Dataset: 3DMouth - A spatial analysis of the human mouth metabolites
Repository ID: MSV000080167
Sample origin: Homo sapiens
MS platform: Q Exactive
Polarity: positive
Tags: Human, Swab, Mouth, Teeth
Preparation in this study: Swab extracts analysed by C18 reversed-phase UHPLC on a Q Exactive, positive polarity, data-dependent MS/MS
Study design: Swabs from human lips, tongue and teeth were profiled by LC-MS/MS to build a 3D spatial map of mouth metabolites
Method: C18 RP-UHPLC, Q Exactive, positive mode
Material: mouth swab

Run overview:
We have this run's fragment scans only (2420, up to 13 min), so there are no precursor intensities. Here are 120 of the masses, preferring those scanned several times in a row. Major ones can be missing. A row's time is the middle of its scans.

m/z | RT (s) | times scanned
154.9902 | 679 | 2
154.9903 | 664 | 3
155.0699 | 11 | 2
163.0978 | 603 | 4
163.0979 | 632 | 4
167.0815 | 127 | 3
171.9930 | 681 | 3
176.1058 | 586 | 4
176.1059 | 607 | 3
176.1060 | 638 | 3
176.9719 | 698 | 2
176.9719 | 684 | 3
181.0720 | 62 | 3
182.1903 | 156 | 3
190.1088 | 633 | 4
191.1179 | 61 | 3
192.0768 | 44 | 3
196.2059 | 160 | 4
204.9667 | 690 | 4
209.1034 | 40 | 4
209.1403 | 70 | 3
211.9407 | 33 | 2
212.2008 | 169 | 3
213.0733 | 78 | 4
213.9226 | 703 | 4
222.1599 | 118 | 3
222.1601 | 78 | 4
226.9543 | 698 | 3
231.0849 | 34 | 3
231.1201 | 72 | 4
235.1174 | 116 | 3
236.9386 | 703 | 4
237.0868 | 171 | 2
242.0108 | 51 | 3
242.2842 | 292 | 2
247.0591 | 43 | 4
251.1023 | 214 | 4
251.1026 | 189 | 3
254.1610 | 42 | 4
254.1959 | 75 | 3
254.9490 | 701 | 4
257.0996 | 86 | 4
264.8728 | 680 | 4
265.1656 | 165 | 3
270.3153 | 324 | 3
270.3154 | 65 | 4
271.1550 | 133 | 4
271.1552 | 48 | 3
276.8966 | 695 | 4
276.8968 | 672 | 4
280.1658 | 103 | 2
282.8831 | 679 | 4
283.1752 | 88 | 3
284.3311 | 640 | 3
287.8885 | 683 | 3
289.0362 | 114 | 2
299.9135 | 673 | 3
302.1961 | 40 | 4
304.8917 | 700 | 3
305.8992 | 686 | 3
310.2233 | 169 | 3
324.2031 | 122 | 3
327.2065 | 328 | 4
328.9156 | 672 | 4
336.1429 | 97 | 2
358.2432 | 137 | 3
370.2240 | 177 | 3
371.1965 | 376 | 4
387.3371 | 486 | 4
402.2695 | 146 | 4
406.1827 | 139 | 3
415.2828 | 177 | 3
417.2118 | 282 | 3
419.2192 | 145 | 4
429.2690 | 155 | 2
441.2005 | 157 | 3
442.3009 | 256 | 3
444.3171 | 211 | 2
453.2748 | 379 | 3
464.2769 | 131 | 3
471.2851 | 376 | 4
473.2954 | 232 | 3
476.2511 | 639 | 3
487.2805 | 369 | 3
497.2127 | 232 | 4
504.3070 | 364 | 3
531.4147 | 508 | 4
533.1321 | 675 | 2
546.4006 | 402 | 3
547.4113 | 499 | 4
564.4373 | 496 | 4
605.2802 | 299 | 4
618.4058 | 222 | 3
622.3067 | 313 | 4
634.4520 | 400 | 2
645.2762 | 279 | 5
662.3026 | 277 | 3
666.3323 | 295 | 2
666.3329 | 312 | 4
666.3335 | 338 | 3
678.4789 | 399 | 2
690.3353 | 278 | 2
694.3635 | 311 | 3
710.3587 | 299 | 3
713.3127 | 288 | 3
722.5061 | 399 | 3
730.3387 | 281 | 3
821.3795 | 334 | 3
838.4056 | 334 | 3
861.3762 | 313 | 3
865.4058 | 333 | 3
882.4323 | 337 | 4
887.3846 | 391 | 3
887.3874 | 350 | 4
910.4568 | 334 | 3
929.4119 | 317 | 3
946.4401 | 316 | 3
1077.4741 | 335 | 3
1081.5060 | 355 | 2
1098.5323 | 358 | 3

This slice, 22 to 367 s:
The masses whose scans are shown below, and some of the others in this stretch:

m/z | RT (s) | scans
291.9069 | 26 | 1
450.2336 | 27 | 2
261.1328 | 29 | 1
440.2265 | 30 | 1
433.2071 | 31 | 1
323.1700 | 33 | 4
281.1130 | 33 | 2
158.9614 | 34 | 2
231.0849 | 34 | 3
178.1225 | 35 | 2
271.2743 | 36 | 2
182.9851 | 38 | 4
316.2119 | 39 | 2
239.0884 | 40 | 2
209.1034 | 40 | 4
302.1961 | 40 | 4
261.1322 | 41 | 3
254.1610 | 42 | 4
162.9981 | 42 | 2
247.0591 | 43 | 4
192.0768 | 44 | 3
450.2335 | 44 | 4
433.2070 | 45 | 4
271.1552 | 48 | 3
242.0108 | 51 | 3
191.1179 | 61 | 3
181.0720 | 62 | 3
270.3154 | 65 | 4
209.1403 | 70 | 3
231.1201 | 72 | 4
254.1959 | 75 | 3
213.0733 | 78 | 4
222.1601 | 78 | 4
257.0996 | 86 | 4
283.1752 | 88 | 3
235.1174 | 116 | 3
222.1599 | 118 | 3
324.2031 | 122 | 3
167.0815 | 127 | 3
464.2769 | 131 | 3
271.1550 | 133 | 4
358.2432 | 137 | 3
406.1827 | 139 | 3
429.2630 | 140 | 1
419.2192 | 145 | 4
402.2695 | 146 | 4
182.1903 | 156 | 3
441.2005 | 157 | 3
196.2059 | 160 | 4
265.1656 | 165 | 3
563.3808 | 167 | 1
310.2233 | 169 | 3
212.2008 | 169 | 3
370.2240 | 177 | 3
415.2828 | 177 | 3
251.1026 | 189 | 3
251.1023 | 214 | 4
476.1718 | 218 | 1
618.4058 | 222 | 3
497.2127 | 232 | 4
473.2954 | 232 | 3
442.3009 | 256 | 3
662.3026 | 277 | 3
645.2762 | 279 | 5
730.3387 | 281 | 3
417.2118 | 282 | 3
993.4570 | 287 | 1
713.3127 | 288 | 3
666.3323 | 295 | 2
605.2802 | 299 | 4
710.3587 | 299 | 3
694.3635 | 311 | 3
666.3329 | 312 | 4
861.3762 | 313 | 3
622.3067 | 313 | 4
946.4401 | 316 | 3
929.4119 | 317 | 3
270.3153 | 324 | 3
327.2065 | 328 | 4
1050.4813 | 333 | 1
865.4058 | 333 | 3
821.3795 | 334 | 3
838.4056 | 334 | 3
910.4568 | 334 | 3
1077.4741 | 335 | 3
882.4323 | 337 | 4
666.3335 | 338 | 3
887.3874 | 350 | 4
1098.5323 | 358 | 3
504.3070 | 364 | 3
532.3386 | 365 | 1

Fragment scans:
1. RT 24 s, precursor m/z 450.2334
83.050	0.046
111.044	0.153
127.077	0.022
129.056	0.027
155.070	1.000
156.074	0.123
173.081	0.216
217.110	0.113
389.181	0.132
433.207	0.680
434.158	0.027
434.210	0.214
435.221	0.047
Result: [M+NH4]+ of C20H32O10, probably 1,4,7,14,17,20-hexaoxacyclohexacosane-8,13,21,26-tetrone, O=C1CCCCC(=O)OCCOCCOC(=O)CCCCC(=O)OCCOCCO1. (p = 0.73). Class: Carboxylic acids and derivatives.
Assigned peaks:
- 433.207: C20H33O10+ loss of NH3
- 389.181: C18H29O9+ loss of C2H7NO
- 111.044: C6H7O2+
- 83.050: C5H7O+
Chance of each structure for C20H32O10 [M+NH4]+:
- 1,4,7,14,17,20-hexaoxacyclohexacosane-8,13,21,26-tetrone, O=C1CCCCC(=O)OCCOCCOC(=O)CCCCC(=O)OCCOCCO1: 73%
- not listed: 27%

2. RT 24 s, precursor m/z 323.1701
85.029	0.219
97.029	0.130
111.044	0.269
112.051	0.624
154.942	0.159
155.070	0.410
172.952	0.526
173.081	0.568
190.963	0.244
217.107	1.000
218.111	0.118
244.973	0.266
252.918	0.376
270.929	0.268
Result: Composition C14H27O8+; not identified further. (p = 0.98). Class: Fatty Acyls.
Assigned peaks:
- 217.107: C10H17O5+
- 111.044: C6H7O2+
- 97.029: C5H5O2+
- 85.029: C4H5O2+

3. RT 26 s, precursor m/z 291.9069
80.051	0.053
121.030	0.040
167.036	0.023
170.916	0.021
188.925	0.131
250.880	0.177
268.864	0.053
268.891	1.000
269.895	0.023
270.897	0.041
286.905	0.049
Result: Likely inorganic or metal-containing ion. (p = 0.80)

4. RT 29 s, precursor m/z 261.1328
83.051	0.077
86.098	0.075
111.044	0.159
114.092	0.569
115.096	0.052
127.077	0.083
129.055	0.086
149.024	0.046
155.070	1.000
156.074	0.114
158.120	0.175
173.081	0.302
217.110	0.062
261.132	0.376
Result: Likely magnesium adduct ion: MgC12H19N3O2+. (p = 0.65)

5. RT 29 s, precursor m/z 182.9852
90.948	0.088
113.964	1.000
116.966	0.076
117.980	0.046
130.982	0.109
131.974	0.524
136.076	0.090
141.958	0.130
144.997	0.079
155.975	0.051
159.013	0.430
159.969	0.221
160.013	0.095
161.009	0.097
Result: Likely inorganic or metal-containing ion. (p = 0.80)

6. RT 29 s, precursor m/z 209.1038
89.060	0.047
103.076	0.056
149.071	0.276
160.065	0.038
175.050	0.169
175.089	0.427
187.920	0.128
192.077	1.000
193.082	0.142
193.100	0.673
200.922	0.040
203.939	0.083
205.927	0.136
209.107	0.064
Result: Ion C9H13N4O2+, likely [M+H]+ of C9H12N4O2; structure open. Much of the strong signal is not assigned to this ion.

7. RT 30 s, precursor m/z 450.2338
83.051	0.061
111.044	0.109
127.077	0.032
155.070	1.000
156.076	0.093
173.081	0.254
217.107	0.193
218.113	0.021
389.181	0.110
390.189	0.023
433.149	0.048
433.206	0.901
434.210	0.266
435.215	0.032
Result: [M+NH4]+ of C20H32O10, probably 1,4,7,14,17,20-hexaoxacyclohexacosane-8,13,21,26-tetrone, O=C1CCCCC(=O)OCCOCCOC(=O)CCCCC(=O)OCCOCCO1. (p = 0.74).
Assigned peaks:
- 433.206: C20H33O10+ loss of NH3
- 389.181: C18H29O9+ loss of C2H7NO
- 217.107: C10H17O5+
- 111.044: C6H7O2+
- 83.051: C5H7O+
Chance of each structure for C20H32O10 [M+NH4]+:
- 1,4,7,14,17,20-hexaoxacyclohexacosane-8,13,21,26-tetrone, O=C1CCCCC(=O)OCCOCCOC(=O)CCCCC(=O)OCCOCCO1: 74%
- not listed: 26%

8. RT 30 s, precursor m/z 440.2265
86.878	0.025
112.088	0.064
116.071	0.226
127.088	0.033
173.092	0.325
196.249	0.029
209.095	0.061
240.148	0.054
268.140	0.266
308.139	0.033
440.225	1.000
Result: Ion C18H30N7O6+, likely [M+H]+ of C18H29N7O6; structure open. (p = 0.95).
Assigned peaks:
- 440.225: C18H30N7O6+ (precursor)
- 127.088: C6H11N2O+
- 116.071: C5H10NO2+
- 112.088: C5H10N3+
Chance of each structure for C18H29N7O6 [M+H]+:
- N=C(N)NCCCC(NC(=O)C1CCC(=O)N1)C(=O)NCC(=O)N1CCCC1C(=O)O (in silico): 18%
- not listed: 82%

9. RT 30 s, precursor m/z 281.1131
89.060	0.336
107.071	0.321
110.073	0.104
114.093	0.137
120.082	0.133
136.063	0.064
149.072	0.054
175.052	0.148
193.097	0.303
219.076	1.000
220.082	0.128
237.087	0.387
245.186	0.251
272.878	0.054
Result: Ion formula probably C13H17N2O5+. (p = 0.75).
Assigned peaks:
- 237.087: C11H13N2O4+ loss of C2H4O
- 219.076: C11H11N2O3+ loss of C2H6O2
- 193.097: C10H13N2O2+ loss of C3H4O3
- 175.052: C9H7N2O2+
- 149.072: C8H9N2O+
- 120.082: C8H10N+
- 114.093: C6H12NO+
- 107.071: C4H11O3+
- 89.060: C4H9O2+
Chance of each structure for C13H18N2O6 [M+H-H2O]+:
- Cc1ccc(NC(=O)OCCO)cc1NC(=O)OCCO: 26%
- not listed: 74%

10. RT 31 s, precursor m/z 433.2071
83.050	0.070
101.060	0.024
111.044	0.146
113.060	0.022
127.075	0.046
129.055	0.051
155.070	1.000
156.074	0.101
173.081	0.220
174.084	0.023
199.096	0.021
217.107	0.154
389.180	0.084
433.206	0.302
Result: Tentatively 1,4,7,14,17,20-hexaoxacyclohexacosane-8,13,21,26-tetrone, O=C1CCCCC(=O)OCCOCCOC(=O)CCCCC(=O)OCCOCCO1 (C20H32O10, [M+H]+). (p = 0.67). Class: Carboxylic acids and derivatives.
Assigned peaks:
- 433.206: C20H33O10+ (precursor)
- 389.180: C18H29O9+ loss of C2H4O
- 217.107: C10H17O5+
- 129.055: C6H9O3+
- 127.075: C7H11O2+
- 111.044: C6H7O2+
- 83.050: C5H7O+
Chance of each structure for C20H32O10 [M+H]+:
- 1,4,7,14,17,20-hexaoxacyclohexacosane-8,13,21,26-tetrone, O=C1CCCCC(=O)OCCOCCOC(=O)CCCCC(=O)OCCOCCO1: 67%
- not listed: 33%

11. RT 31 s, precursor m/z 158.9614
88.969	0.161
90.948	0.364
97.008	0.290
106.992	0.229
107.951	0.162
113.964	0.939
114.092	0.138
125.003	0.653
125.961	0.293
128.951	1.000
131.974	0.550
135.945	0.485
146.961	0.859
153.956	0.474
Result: Likely salt cluster ion. (p = 0.80)

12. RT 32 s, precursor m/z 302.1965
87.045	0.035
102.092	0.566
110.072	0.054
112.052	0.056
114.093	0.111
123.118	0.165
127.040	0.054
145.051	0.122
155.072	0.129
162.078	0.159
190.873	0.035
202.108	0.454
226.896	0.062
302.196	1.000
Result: Tentatively CC1(C)CC(O)CC(C)(C)N1CCOC(=O)CCC(=O)O (C15H27NO5, [M+H]+). (p = 0.50).
Assigned peaks:
- 302.196: C15H28NO5+ (precursor)
- 202.108: C9H16NO4+
- 162.078: C6H12NO4+
- 145.051: C6H9O4+
- 127.040: C6H7O3+
- 123.118: C9H15+
- 114.093: C6H12NO+
- 102.092: C5H12NO+
- 87.045: C4H7O2+
Chance of each structure for C15H27NO5 [M+H]+:
- CC1(C)CC(O)CC(C)(C)N1CCOC(=O)CCC(=O)O: 50%
- not listed: 50%

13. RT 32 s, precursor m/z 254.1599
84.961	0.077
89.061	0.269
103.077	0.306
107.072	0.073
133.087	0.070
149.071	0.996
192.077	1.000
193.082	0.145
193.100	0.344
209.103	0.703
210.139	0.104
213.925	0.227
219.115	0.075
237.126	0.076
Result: Mass differences fit C2H7N to 209.103. Small ions: 89.061 C4H9O2+.

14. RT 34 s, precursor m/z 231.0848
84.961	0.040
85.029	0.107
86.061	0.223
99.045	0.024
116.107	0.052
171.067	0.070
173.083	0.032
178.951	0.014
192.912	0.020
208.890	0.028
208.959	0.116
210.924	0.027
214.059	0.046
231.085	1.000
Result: Ion C9H12N4NaO2+, likely [M+Na]+ of C9H12N4O2; structure open. A better scan would help confirm this. (p = 0.80).
Assigned peaks:
- 231.085: C9H12N4NaO2+ (precursor)
- 214.059: C9H9N3NaO2+ loss of NH3
- 171.067: C9H7N4+
- 99.045: C5H7O2+
- 86.061: C4H8NO+
- 85.029: C4H5O2+

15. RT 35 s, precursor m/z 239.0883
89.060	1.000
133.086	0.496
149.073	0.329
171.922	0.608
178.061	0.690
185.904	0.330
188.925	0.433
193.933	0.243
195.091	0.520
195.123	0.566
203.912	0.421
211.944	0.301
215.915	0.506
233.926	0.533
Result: Ion formula probably C10H16NaO5+. Another ion of the same compound would help confirm this. Much of the strong signal is not assigned to this ion.

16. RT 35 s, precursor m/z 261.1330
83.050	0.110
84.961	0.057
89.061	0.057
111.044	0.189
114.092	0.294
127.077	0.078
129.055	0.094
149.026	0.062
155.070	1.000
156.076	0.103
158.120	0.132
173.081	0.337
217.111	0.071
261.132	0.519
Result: Likely magnesium adduct ion: MgC12H19N3O2+. (p = 0.65)

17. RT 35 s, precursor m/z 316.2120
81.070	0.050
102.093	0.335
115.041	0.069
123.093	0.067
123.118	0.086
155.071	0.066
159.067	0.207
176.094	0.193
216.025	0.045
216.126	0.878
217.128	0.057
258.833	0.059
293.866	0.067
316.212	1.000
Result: Tentatively COC(=O)CCC(=O)OCCN1C(C)(C)CC(O)CC1(C)C (C16H29NO5, [M+H]+). (p = 0.63).
Assigned peaks:
- 316.212: C16H30NO5+ (precursor)
- 216.126: C10H18NO4+
- 176.094: C7H14NO4+
- 159.067: C7H11O4+
- 123.118: C9H15+
- 115.041: C5H7O3+
- 102.093: C5H12NO+
- 81.070: C6H9+
Chance of each structure for C16H29NO5 [M+H]+:
- COC(=O)CCC(=O)OCCN1C(C)(C)CC(O)CC1(C)C: 63%
- C=C(CC(=O)OC)OOCCN1C(C)(C)CC(O)CC1(C)C: 6%
- COC(=O)CCC(=O)OCCN1C(C)(C)CCC(O)C1(C)C: 3%
- not listed: 28%

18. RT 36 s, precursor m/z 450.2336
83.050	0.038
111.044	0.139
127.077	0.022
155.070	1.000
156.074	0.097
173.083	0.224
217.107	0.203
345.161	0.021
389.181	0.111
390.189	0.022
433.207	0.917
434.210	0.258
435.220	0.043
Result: [M+NH4]+ of C20H32O10, probably 1,4,7,14,17,20-hexaoxacyclohexacosane-8,13,21,26-tetrone, O=C1CCCCC(=O)OCCOCCOC(=O)CCCCC(=O)OCCOCCO1. (p = 0.74). Class: Carboxylic acids and derivatives.
Assigned peaks:
- 433.207: C20H33O10+ loss of NH3
- 389.181: C18H29O9+ loss of C2H7NO
- 217.107: C10H17O5+
- 111.044: C6H7O2+
Chance of each structure for C20H32O10 [M+NH4]+:
- 1,4,7,14,17,20-hexaoxacyclohexacosane-8,13,21,26-tetrone, O=C1CCCCC(=O)OCCOCCOC(=O)CCCCC(=O)OCCOCCO1: 74%
- not listed: 26%

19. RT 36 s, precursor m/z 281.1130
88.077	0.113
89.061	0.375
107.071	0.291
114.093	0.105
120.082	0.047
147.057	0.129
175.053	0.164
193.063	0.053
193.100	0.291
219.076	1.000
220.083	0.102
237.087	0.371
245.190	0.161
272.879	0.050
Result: Ion formula probably C13H17N2O5+. A better scan would help confirm this. (p = 0.72).
Assigned peaks:
- 237.087: C11H13N2O4+ loss of C2H4O
- 219.076: C11H11N2O3+ loss of C2H6O2
- 193.100: C10H13N2O2+ loss of C3H4O3
- 193.063: C9H9N2O3+ loss of C4H8O2
- 175.053: C9H7N2O2+
- 147.057: C8H7N2O+
- 120.082: C8H10N+
- 114.093: C6H12NO+
- 107.071: C4H11O3+
- 89.061: C4H9O2+
- 88.077: C4H10NO+
Chance of each structure for C13H18N2O6 [M+H-H2O]+:
- Cc1ccc(NC(=O)OCCO)cc1NC(=O)OCCO: 16%
- not listed: 84%

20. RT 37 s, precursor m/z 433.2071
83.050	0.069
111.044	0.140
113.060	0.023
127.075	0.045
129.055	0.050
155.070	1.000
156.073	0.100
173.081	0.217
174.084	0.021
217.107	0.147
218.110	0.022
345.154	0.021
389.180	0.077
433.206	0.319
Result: Tentatively 1,4,7,14,17,20-hexaoxacyclohexacosane-8,13,21,26-tetrone, O=C1CCCCC(=O)OCCOCCOC(=O)CCCCC(=O)OCCOCCO1 (C20H32O10, [M+H]+). (p = 0.67). Class: Carboxylic acids and derivatives.
Assigned peaks:
- 433.206: C20H33O10+ (precursor)
- 389.180: C18H29O9+ loss of C2H4O
- 217.107: C10H17O5+
- 129.055: C6H9O3+
- 127.075: C7H11O2+
- 111.044: C6H7O2+
- 83.050: C5H7O+
Chance of each structure for C20H32O10 [M+H]+:
- 1,4,7,14,17,20-hexaoxacyclohexacosane-8,13,21,26-tetrone, O=C1CCCCC(=O)OCCOCCOC(=O)CCCCC(=O)OCCOCCO1: 67%
- not listed: 33%

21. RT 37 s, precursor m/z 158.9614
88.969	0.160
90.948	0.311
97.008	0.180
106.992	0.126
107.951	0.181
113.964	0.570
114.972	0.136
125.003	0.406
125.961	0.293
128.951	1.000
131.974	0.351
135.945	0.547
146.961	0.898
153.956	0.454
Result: Likely salt cluster ion. (p = 0.80)

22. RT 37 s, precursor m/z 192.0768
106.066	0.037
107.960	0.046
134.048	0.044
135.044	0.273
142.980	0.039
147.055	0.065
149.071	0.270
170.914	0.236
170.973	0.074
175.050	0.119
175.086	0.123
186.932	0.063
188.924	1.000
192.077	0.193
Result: Appears at about the same time as scan 6, and the two masses fit one molecule, C9H12N4O2, as [M+H]+ there and [M+H-NH3]+ here. So this ion is probably C9H10N3O2+.

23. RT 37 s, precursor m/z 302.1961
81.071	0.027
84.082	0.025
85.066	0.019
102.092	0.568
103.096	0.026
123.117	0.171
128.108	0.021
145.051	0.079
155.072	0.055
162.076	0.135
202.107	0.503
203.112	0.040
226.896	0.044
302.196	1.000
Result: Tentatively CC1(C)CC(O)CC(C)(C)N1CCOC(=O)CCC(=O)O (C15H27NO5, [M+H]+). (p = 0.53).
Assigned peaks:
- 302.196: C15H28NO5+ (precursor)
- 202.107: C9H16NO4+
- 162.076: C6H12NO4+
- 145.051: C6H9O4+
- 123.117: C9H15+
- 102.092: C5H12NO+
- 84.082: C5H10N+
- 81.071: C6H9+
Chance of each structure for C15H27NO5 [M+H]+:
- CC1(C)CC(O)CC(C)(C)N1CCOC(=O)CCC(=O)O: 53%
- not listed: 47%

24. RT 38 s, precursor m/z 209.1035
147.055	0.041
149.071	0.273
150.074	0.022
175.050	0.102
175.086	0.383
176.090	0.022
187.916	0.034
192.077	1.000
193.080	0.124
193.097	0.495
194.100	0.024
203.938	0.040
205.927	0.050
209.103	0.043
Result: Ion C9H13N4O2+, likely [M+H]+ of C9H12N4O2; structure open. (p = 0.72).
Assigned peaks:
- 209.103: C9H13N4O2+ (precursor)
- 192.077: C9H10N3O2+ loss of NH3
- 149.071: C8H9N2O+ loss of CH4N2O
- 147.055: C8H7N2O+ loss of CH6N2O
Chance of each structure for C9H12N4O2 [M+H]+:
- [3-(carbamoylamino)-4-methylphenyl]urea, Cc1ccc(NC(N)=O)cc1NC(N)=O: 41%
- [3-(carbamoylamino)-2-methylphenyl]urea, Cc1c(NC(N)=O)cccc1NC(N)=O: 3%
- not listed: 56%

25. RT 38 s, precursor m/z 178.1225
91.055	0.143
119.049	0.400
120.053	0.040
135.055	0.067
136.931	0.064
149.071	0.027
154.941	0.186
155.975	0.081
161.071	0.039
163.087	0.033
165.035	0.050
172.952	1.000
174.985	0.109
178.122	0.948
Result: Ion formula probably C11H16NO+.

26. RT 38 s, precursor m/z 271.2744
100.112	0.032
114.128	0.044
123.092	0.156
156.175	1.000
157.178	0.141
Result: Ion C16H35N2O+, likely [M+H]+ of C16H34N2O; structure open. (p = 0.86). Class: Carboxylic acids and derivatives.
Assigned peaks:
- 156.175: C10H22N+
- 114.128: C7H16N+

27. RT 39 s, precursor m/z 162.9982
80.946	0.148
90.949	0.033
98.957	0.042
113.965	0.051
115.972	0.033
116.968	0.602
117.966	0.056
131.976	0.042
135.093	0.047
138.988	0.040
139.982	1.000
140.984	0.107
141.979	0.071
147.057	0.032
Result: Likely inorganic or metal-containing ion. (p = 0.80)

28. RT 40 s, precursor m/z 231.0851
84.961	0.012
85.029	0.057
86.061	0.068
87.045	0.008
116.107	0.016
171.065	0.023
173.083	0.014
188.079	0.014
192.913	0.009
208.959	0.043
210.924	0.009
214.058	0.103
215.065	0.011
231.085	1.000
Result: Ion C9H12N4NaO2+, likely [M+Na]+ of C9H12N4O2; structure open. A better scan would help confirm this. (p = 0.81).
Assigned peaks:
- 231.085: C9H12N4NaO2+ (precursor)
- 214.058: C9H9N3NaO2+ loss of NH3
- 188.079: C8H11N3NaO+ loss of HNCO
- 171.065: C7H8N4Na+ loss of C2H4O2
- 87.045: C4H7O2+
- 86.061: C4H8NO+
- 85.029: C4H5O2+

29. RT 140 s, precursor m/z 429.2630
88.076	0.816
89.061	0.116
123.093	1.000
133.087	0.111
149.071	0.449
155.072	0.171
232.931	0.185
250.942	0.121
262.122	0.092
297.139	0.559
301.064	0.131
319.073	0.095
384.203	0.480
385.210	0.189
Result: Mass differences fit C2H7N to 384.203. Small ions: 123.093 C7H11N2+, 89.061 C4H9O2+, 88.076 C4H10NO+.

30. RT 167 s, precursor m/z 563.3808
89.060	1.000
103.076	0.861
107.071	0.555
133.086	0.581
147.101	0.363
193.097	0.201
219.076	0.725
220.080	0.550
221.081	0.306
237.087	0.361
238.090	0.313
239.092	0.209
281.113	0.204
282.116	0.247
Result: Small ions: 89.060 C4H9O2+.

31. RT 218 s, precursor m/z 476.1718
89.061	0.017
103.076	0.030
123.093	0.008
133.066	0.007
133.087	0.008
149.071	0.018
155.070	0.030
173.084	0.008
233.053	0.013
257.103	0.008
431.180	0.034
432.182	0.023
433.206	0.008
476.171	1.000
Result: Mass differences fit CO2 to 432.182. Small ions: 123.093 C7H11N2+, 89.061 C4H9O2+.

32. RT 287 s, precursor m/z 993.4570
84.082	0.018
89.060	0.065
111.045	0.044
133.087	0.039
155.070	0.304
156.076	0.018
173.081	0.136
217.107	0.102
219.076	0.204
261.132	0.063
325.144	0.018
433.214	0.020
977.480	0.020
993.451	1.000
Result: Ion C44H74NaO23+, likely [M+Na]+ of C44H74O23; structure open. Another ion of the same compound would help confirm this. (p = 0.73).
Assigned peaks:
- 993.451: C44H74NaO23+ (precursor)
- 111.045: C6H7O2+
- 89.060: C4H9O2+

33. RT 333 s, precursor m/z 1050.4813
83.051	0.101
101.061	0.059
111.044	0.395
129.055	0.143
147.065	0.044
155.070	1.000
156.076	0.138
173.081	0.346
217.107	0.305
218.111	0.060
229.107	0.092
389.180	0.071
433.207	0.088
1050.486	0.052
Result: Ion formula probably C46H77NNaO24+. Another ion of the same compound would help confirm this. (p = 0.70).
Assigned peaks:
- 1050.486: C46H77NNaO24+ (precursor)
- 147.065: C6H11O4+
- 129.055: C6H9O3+
- 111.044: C6H7O2+
- 101.061: C5H9O2+
- 83.051: C5H7O+

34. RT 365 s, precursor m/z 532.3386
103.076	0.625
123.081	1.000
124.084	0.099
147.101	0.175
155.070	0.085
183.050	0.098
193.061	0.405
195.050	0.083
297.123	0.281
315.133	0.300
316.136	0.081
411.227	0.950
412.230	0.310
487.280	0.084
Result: Tentative formulas, best first: C25H52NNaO7P+ 0.10.

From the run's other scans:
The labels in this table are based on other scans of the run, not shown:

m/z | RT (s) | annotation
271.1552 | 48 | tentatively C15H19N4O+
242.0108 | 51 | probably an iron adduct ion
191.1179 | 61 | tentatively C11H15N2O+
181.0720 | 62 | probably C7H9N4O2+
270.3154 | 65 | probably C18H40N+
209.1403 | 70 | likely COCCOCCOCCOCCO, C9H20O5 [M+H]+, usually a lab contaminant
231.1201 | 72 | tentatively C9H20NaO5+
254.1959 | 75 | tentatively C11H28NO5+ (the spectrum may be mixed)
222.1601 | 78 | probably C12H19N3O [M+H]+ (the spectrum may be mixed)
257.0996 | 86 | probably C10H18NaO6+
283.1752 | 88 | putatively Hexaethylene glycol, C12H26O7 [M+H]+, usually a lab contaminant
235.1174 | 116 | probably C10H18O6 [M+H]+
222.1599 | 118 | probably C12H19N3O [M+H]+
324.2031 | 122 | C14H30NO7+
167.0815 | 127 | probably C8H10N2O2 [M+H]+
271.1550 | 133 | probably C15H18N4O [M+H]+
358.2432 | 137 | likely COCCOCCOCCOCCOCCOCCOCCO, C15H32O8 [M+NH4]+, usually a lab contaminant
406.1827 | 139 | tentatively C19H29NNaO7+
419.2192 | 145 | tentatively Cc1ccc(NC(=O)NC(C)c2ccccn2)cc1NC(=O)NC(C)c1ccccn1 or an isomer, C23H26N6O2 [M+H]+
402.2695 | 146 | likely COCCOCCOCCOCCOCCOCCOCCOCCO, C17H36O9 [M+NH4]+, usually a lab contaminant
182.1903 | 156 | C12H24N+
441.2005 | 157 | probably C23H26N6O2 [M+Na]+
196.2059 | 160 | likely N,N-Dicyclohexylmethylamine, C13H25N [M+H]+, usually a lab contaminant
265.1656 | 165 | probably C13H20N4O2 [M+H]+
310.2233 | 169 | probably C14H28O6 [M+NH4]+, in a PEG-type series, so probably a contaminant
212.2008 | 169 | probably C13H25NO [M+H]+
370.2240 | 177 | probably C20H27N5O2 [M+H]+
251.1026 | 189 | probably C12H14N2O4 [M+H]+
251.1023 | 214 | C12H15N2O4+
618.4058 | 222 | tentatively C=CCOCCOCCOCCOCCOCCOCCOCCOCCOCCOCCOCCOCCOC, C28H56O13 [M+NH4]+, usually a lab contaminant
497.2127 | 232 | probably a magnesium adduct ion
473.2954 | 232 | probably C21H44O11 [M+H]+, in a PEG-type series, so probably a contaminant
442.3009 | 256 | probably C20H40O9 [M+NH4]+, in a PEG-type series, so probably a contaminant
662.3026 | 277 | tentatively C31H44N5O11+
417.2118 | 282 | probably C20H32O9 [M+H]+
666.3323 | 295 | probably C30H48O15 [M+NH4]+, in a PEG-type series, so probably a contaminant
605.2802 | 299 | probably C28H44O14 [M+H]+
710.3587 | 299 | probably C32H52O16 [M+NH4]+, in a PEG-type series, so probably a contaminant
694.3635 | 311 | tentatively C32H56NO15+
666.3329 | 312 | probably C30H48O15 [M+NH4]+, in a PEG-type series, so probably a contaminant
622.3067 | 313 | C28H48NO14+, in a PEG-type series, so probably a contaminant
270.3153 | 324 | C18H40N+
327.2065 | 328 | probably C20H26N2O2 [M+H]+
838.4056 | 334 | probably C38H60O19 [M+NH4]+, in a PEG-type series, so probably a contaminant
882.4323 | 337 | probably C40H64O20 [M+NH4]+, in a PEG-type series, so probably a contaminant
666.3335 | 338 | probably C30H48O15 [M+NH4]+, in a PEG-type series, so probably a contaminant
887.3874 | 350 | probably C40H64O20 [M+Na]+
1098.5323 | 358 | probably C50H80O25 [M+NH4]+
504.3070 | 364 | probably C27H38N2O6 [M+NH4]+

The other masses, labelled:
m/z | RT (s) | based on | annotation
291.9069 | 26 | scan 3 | probably an inorganic or metal-containing ion
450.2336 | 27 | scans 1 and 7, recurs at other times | likely 1,4,7,14,17,20-hexaoxacyclohexacosane-8,13,21,26-tetrone, C20H32O10 [M+NH4]+, usually a lab contaminant (perhaps background, or a peak's tail)
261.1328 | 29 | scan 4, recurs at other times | probably a magnesium adduct ion (perhaps background, or a peak's tail)
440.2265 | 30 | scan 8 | probably C18H29N7O6 [M+H]+
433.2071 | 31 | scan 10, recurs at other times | tentatively 1,4,7,14,17,20-hexaoxacyclohexacosane-8,13,21,26-tetrone, C20H32O10 [M+H]+, usually a lab contaminant (perhaps background, or a peak's tail)
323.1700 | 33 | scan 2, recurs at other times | C14H27O8+ (perhaps background, or a peak's tail)
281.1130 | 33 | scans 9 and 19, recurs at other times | tentatively C13H17N2O5+ (perhaps background, or a peak's tail)
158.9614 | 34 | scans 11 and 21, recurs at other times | probably a salt cluster ion (perhaps background, or a peak's tail)
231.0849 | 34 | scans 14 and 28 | probably C9H12N4O2 [M+Na]+
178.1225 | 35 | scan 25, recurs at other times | tentatively C11H16NO+ (perhaps background, or a peak's tail)
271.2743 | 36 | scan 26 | probably C16H34N2O [M+H]+
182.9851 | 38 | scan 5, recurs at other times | probably an inorganic or metal-containing ion (perhaps background, or a peak's tail)
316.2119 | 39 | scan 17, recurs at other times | tentatively COC(=O)CCC(=O)OCCN1C(C)(C)CC(O)CC1(C)C, C16H29NO5 [M+H]+, usually a lab contaminant (perhaps background, or a peak's tail)
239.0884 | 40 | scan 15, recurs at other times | tentatively C10H16NaO5+ (the spectrum may be mixed) (perhaps background, or a peak's tail)
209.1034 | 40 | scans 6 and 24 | probably C9H12N4O2 [M+H]+ (the spectrum may be mixed)
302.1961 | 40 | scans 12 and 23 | tentatively CC1(C)CC(O)CC(C)(C)N1CCOC(=O)CCC(=O)O, C15H27NO5 [M+H]+, usually a lab contaminant
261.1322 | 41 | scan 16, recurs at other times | probably a magnesium adduct ion (perhaps background, or a peak's tail)
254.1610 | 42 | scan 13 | unassigned
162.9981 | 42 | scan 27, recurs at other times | probably an inorganic or metal-containing ion (perhaps background, or a peak's tail)
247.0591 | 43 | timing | probably [M+K]+ of the molecule that gives 209.1034 (C9H12N4O2)
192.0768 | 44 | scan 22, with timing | probably [M+H-NH3]+ of the molecule that gives 209.1034 (C9H12N4O2)
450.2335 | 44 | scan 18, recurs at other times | likely 1,4,7,14,17,20-hexaoxacyclohexacosane-8,13,21,26-tetrone, C20H32O10 [M+NH4]+, usually a lab contaminant (perhaps background, or a peak's tail)
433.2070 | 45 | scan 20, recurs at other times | tentatively 1,4,7,14,17,20-hexaoxacyclohexacosane-8,13,21,26-tetrone, C20H32O10 [M+H]+, usually a lab contaminant (perhaps background, or a peak's tail)
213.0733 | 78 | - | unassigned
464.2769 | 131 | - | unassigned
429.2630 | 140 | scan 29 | unassigned
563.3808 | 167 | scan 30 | unassigned
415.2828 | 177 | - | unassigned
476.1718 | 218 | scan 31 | unassigned
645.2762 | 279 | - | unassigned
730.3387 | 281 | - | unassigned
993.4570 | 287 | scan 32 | probably C44H74O23 [M+Na]+
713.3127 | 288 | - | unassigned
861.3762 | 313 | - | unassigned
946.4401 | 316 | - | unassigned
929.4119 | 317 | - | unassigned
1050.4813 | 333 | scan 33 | tentatively C46H77NNaO24+
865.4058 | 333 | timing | probably [M+H]+ of the molecule that gives 882.4323 (C40H64O20), in a PEG-type series, so probably a contaminant
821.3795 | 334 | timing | probably [M+H]+ of the molecule that gives 838.4056 (C38H60O19), in a PEG-type series, so probably a contaminant
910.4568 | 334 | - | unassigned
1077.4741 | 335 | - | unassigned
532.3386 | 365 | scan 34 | unassigned

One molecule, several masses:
- At 40 s, 3 masses probably come from one molecule, C9H12N4O2: 209.1034 [M+H]+, 247.0591 [M+K]+ and 192.0768 [M+H-NH3]+.
- At 334 s, 2 masses probably come from one molecule, C38H60O19, in a PEG-type series, so probably a contaminant: 838.4056 [M+NH4]+ and 821.3795 [M+H]+.
- At 337 s, 2 masses probably come from one molecule, C40H64O20, in a PEG-type series, so probably a contaminant: 882.4323 [M+NH4]+ and 865.4058 [M+H]+.